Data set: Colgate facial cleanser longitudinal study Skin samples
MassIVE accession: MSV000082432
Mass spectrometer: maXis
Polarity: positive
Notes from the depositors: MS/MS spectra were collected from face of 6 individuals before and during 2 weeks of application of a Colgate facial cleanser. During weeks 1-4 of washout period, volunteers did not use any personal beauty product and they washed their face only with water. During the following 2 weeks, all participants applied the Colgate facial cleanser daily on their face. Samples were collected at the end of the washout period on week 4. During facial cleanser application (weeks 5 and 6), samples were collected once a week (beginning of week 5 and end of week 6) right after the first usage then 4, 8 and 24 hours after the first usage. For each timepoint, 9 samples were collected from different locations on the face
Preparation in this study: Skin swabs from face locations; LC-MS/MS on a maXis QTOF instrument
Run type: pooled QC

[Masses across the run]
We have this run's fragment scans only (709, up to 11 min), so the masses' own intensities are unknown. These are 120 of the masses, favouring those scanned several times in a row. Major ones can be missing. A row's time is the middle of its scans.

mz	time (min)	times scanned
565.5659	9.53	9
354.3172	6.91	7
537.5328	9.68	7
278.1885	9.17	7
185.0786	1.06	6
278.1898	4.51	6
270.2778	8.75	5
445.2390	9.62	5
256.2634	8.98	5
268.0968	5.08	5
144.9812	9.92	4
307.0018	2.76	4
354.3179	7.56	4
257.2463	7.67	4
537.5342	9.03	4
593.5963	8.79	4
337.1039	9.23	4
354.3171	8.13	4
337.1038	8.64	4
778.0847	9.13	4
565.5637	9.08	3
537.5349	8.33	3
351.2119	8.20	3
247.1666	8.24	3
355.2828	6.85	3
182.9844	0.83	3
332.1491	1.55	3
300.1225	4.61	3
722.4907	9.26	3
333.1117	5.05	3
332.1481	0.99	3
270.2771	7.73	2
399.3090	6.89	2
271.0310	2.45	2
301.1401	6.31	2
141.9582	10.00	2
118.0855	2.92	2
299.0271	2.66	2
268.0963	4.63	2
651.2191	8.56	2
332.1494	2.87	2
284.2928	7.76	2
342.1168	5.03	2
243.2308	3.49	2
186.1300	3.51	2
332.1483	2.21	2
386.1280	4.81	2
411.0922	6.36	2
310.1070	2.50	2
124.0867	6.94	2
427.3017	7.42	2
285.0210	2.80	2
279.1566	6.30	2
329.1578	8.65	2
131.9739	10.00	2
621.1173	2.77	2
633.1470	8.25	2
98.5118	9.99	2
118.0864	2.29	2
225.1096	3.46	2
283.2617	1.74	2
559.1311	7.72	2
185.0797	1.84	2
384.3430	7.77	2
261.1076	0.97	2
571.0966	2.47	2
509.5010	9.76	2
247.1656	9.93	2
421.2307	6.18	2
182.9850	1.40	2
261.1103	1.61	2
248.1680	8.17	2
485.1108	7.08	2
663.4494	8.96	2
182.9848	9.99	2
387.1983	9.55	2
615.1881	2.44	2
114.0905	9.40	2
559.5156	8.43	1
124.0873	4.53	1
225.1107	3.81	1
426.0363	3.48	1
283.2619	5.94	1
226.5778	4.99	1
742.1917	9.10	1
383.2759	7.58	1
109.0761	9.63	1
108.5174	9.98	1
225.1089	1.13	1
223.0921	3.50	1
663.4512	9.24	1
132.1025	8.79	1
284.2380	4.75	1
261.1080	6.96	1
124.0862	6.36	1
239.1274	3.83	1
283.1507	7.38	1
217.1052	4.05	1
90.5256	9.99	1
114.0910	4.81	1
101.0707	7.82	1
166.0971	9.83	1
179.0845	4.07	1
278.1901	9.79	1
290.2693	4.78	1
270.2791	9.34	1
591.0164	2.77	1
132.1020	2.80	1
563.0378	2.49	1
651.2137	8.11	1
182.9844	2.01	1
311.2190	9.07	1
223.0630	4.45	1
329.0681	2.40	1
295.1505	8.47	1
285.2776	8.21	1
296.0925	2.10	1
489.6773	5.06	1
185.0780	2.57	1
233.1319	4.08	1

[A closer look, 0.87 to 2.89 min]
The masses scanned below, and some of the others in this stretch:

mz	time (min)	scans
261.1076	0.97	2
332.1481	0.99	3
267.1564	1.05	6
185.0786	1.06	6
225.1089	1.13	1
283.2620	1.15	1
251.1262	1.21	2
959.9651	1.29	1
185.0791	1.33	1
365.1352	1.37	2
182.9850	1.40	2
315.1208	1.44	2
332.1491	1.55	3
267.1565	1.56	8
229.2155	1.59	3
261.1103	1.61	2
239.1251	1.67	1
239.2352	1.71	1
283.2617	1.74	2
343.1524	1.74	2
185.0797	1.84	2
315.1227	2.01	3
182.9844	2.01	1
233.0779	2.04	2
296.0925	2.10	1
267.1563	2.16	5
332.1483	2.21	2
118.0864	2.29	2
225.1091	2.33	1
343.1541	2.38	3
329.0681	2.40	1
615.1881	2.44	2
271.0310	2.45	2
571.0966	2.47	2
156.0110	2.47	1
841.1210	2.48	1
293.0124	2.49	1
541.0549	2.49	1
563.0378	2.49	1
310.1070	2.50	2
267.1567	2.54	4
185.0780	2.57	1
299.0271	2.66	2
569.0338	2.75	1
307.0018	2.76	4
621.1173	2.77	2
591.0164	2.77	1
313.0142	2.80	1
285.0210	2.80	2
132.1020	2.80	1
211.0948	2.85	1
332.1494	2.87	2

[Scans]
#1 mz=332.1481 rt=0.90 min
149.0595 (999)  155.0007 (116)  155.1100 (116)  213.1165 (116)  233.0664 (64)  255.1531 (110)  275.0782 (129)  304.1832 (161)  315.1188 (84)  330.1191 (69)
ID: Tentative composition C18H22NO5+. Confidence 0.65.
Annotated peaks: 149.0595 C9H9O2+

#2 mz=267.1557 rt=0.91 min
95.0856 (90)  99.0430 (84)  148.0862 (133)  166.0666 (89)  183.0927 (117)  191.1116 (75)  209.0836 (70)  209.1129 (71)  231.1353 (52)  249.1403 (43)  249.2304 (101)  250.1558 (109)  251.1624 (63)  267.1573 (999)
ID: Tentative composition C13H24NaO4+. A better scan would help confirm this.

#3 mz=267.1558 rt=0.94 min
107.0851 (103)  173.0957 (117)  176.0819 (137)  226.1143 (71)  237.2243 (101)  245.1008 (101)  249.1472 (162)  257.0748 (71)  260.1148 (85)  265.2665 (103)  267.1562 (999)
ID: Tentative composition C13H24NaO4+. A better scan would help confirm this.

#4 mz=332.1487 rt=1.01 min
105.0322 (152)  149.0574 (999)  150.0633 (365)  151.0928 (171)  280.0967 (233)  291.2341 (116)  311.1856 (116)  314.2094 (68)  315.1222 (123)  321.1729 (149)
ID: Composition C18H22NO5+; not identified further. A better scan would help confirm this. Much of the strong signal is not assigned to this ion.

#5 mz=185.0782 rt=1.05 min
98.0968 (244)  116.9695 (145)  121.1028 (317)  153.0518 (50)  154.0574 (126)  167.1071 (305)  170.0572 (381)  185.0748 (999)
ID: Mass differences fit CH4O to 153.0518.

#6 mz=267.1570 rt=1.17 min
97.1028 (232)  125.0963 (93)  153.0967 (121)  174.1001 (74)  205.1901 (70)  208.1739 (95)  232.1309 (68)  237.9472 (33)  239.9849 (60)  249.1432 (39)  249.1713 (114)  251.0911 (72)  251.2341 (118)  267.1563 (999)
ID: Tentative composition C15H23O4+. A better scan would help confirm this.

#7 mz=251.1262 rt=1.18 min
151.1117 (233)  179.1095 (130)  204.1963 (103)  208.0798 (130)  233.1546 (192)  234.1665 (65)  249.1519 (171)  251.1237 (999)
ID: Tentative composition C12H20NaO4+. A better scan would help confirm this.

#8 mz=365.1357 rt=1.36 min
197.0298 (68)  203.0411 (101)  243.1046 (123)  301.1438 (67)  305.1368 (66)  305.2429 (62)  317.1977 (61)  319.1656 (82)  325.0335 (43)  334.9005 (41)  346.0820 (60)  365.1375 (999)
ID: Tentative composition C20H22NaO5+. This ion alone may not settle the call.

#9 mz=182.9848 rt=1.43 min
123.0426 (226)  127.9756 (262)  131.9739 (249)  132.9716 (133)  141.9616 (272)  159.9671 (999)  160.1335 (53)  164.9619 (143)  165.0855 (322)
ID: Likely inorganic or metal-containing ion. A better scan would help confirm this. Confidence 0.77.

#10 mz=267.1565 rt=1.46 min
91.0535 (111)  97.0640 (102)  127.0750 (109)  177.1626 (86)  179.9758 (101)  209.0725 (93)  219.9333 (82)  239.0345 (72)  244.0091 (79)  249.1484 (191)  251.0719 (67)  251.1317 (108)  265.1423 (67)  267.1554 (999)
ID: Tentative formulas, best first: C15H23O4+ 0.72. Under C15H23O4+: peaks explained: 249.1484 C15H21O3+, 177.1626 C13H21+, 127.0750 C7H11O2+, 97.0640 C6H9O+, 91.0535 C7H7+.

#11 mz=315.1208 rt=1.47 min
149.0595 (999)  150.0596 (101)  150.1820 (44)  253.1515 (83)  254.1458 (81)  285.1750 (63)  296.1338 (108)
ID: C18H19O5+; most likely C18H18O5 as [M+H]+. No structure assigned. A better scan would help confirm this. Confidence 0.84.
Ranked candidates for C18H18O5 [M+H]+: Diethylene glycol dibenzoate, O=C(OCCOCCOC(=O)c1ccccc1)c1ccccc1: 12%; none of these: 88%
Annotated peaks: 149.0595 C9H9O2+

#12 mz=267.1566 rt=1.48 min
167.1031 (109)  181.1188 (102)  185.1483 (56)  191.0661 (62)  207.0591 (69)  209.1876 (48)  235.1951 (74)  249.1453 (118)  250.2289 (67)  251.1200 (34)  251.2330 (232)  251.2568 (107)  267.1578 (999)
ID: Tentative composition C15H23O4+. A better scan would help confirm this.

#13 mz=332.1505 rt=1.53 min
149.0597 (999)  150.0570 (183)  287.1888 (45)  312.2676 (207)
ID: Tentative composition C18H22NO5+. Confidence 0.68.
Annotated peaks: 149.0597 C9H9O2+

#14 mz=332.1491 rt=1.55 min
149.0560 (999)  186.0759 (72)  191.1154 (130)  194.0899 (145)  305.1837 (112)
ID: Tentative composition C18H22NO5+. Much of the strong signal is not assigned to this ion.

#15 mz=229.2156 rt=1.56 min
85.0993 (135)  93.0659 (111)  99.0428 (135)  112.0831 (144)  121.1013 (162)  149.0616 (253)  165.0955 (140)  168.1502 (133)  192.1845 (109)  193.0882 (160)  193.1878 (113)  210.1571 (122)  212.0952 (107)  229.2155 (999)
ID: Tentative composition C14H29O2+.

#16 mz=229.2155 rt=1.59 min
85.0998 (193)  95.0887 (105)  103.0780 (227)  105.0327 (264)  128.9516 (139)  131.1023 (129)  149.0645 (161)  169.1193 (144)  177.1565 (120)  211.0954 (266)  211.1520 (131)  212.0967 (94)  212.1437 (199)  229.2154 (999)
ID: Tentative composition C14H29O2+.

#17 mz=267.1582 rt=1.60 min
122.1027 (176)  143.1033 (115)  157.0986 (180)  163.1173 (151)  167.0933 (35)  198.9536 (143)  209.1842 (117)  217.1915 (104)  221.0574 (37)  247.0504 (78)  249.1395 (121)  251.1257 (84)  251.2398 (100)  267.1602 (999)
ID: Tentative composition C15H23O4+. A better scan would help confirm this. Much of the strong signal is not assigned to this ion.

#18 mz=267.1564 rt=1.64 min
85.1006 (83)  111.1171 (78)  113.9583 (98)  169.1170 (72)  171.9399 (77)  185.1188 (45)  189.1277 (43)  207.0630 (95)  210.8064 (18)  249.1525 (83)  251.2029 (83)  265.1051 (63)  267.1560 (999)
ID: Fragments with one fitting formula: 111.1171 C8H15+, 85.1006 C6H13+.

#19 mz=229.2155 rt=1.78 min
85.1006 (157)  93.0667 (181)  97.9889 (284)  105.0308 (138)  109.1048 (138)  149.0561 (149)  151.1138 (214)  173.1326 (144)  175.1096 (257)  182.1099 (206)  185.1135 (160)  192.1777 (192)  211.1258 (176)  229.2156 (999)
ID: Tentative composition C14H29O2+. A better scan would help confirm this. Much of the strong signal is not assigned to this ion.

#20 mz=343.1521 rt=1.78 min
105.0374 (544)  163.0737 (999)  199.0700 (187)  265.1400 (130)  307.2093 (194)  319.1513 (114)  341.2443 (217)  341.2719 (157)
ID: Composition C20H23O5+; not identified further. A better scan would help confirm this. Much of the strong signal is not assigned to this ion.

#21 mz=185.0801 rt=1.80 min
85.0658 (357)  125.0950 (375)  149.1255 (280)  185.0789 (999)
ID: Tentative composition C9H13O4+. Confidence 0.64.
Annotated peaks: 85.0658 C5H9O+; 185.0789 precursor

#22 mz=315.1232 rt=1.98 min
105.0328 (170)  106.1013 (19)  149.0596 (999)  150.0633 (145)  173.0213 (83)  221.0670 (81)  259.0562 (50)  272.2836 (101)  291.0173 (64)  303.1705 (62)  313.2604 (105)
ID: C18H19O5+; most likely C18H18O5 as [M+H]+. No structure assigned. A better scan would help confirm this. Confidence 0.79.
Ranked candidates for C18H18O5 [M+H]+: Diethylene glycol dibenzoate, O=C(OCCOCCOC(=O)c1ccccc1)c1ccccc1: 12%; none of these: 88%
Annotated peaks: 105.0328 C7H5O+; 149.0596 C9H9O2+

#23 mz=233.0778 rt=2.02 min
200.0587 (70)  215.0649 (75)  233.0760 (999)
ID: Tentative composition C11H14NaO4+. A better scan would help confirm this.

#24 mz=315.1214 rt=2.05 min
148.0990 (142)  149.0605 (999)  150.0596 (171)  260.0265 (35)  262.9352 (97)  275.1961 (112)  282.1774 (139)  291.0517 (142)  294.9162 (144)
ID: [M+H]+ of C18H18O5; best candidate, uncertain: Diethylene glycol dibenzoate, O=C(OCCOCCOC(=O)c1ccccc1)c1ccccc1. A better scan would help confirm this. Confidence 0.55.
Ranked candidates for C18H18O5 [M+H]+: Diethylene glycol dibenzoate, O=C(OCCOCCOC(=O)c1ccccc1)c1ccccc1: 55%; none of these: 45%
Annotated peaks: 149.0605 C9H9O2+

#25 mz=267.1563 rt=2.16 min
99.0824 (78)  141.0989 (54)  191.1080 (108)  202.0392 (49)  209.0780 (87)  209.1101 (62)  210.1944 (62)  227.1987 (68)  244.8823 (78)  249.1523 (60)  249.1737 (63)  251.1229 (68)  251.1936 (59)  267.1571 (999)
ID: Tentative composition C15H23O4+. A better scan would help confirm this.

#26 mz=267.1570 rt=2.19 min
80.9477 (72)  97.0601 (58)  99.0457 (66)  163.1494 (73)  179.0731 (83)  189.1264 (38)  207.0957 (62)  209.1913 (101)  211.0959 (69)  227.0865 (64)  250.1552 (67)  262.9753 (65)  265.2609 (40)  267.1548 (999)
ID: Mass differences fit C4H8 to 211.0959.

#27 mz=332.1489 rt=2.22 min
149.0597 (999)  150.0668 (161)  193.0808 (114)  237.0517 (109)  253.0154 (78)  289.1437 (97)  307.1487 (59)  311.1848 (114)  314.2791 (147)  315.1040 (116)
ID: C18H22NO5+; most likely C18H18O5 as [M+NH4]+. No structure assigned. A better scan would help confirm this. Confidence 0.71.
Ranked candidates for C18H18O5 [M+NH4]+: Diethylene glycol dibenzoate, O=C(OCCOCCOC(=O)c1ccccc1)c1ccccc1: 32%; none of these: 68%
Annotated peaks: 149.0597 C9H9O2+; 289.1437 C17H21O4+ (HNCO lost)

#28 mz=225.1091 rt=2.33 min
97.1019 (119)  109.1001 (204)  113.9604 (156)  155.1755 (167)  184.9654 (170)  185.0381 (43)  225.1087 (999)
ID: Tentative composition C10H18NaO4+.

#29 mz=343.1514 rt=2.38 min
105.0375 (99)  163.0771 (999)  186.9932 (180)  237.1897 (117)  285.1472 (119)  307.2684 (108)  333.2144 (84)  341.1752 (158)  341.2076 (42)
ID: Composition C20H23O5+; not identified further. A better scan would help confirm this. Much of the strong signal is not assigned to this ion.

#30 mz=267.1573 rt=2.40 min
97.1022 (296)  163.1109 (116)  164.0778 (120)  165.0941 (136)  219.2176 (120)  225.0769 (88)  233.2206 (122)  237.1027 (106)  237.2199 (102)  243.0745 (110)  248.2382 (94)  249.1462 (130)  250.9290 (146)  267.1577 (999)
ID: Tentative composition C15H23O4+. A better scan would help confirm this.

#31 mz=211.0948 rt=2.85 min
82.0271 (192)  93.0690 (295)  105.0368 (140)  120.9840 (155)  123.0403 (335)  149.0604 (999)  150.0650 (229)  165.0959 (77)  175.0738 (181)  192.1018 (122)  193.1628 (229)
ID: [M+H]+ of C11H14O4; best candidate, uncertain: 2-(2-Hydroxyethoxy)ethyl benzoate, O=C(OCCOCCO)c1ccccc1. A better scan would help confirm this. Confidence 0.54.
Ranked candidates for C11H14O4 [M+H]+: 2-(2-Hydroxyethoxy)ethyl benzoate, O=C(OCCOCCO)c1ccccc1: 54%; none of these: 46%
Annotated peaks: 93.0690 C7H9+; 149.0604 C9H9O2+ (C2H6O2 lost); 175.0738 C11H11O2+ (2 H2O lost)

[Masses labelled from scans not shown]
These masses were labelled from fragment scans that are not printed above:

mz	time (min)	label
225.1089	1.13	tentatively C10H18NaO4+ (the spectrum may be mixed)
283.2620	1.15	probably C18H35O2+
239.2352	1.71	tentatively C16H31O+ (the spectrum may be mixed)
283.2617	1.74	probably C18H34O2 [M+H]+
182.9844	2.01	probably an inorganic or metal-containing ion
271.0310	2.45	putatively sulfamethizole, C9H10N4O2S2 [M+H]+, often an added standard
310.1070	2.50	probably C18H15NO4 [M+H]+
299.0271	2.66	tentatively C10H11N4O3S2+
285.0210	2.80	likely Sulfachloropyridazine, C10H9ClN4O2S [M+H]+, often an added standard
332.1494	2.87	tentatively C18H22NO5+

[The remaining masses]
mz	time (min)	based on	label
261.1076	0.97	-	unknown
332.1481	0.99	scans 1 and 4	tentatively C18H22NO5+
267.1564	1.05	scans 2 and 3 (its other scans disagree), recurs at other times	tentatively C13H24NaO4+ (perhaps background, or a peak's tail)
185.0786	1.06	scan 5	unknown
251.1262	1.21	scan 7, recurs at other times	tentatively C12H20NaO4+ (perhaps background, or a peak's tail)
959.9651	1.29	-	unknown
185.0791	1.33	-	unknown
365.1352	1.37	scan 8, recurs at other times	tentatively C20H22NaO5+ (perhaps background, or a peak's tail)
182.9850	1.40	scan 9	probably an inorganic or metal-containing ion
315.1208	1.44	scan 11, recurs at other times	probably C18H18O5 [M+H]+ (perhaps background, or a peak's tail)
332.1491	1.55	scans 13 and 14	tentatively C18H22NO5+
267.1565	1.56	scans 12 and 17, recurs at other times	tentatively C15H23O4+ (perhaps background, or a peak's tail)
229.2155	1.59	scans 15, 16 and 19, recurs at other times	tentatively C14H29O2+ (perhaps background, or a peak's tail)
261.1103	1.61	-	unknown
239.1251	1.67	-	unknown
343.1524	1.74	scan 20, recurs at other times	probably C20H23O5+ (the spectrum may be mixed) (perhaps background, or a peak's tail)
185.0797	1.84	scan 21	tentatively C9H13O4+
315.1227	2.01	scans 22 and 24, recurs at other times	tentatively Diethylene glycol dibenzoate, C18H18O5 [M+H]+, usually a lab contaminant (perhaps background, or a peak's tail)
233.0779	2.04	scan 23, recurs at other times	tentatively C11H14NaO4+ (perhaps background, or a peak's tail)
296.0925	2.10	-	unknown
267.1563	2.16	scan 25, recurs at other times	tentatively C15H23O4+ (perhaps background, or a peak's tail)
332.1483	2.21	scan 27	probably C18H18O5 [M+NH4]+
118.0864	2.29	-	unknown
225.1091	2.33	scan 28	tentatively C10H18NaO4+
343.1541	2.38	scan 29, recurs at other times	probably C20H23O5+ (the spectrum may be mixed) (perhaps background, or a peak's tail)
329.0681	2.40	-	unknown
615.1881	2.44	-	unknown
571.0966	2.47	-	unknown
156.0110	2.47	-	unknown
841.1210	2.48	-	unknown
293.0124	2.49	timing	probably [M+Na]+ of the molecule that gives 271.0310 (putatively sulfamethizole), often an added standard
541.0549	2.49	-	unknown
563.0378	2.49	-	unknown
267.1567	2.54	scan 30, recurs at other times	tentatively C15H23O4+ (perhaps background, or a peak's tail)
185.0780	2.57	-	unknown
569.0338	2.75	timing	probably [2M+H]+ of the molecule that gives 285.0210 (likely Sulfachloropyridazine), often an added standard
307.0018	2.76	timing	probably [M+Na]+ of the molecule that gives 285.0210 (likely Sulfachloropyridazine), often an added standard
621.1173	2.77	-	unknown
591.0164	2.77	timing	probably [2M+Na]+ of the molecule that gives 285.0210 (likely Sulfachloropyridazine), often an added standard
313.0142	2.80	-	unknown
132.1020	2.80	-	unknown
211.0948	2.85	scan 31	tentatively 2-(2-Hydroxyethoxy)ethyl benzoate, C11H14O4 [M+H]+, usually a lab contaminant

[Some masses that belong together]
- At 2.45 min, 2 masses probably come from one molecule, putatively sulfamethizole (C9H10N4O2S2), often an added standard: 271.0310 [M+H]+ and 293.0124 [M+Na]+.
- At 2.80 min, 4 masses probably come from one molecule, likely Sulfachloropyridazine (C10H9ClN4O2S), often an added standard: 285.0210 [M+H]+, 307.0018 [M+Na]+, 569.0338 [2M+H]+ and 591.0164 [2M+Na]+.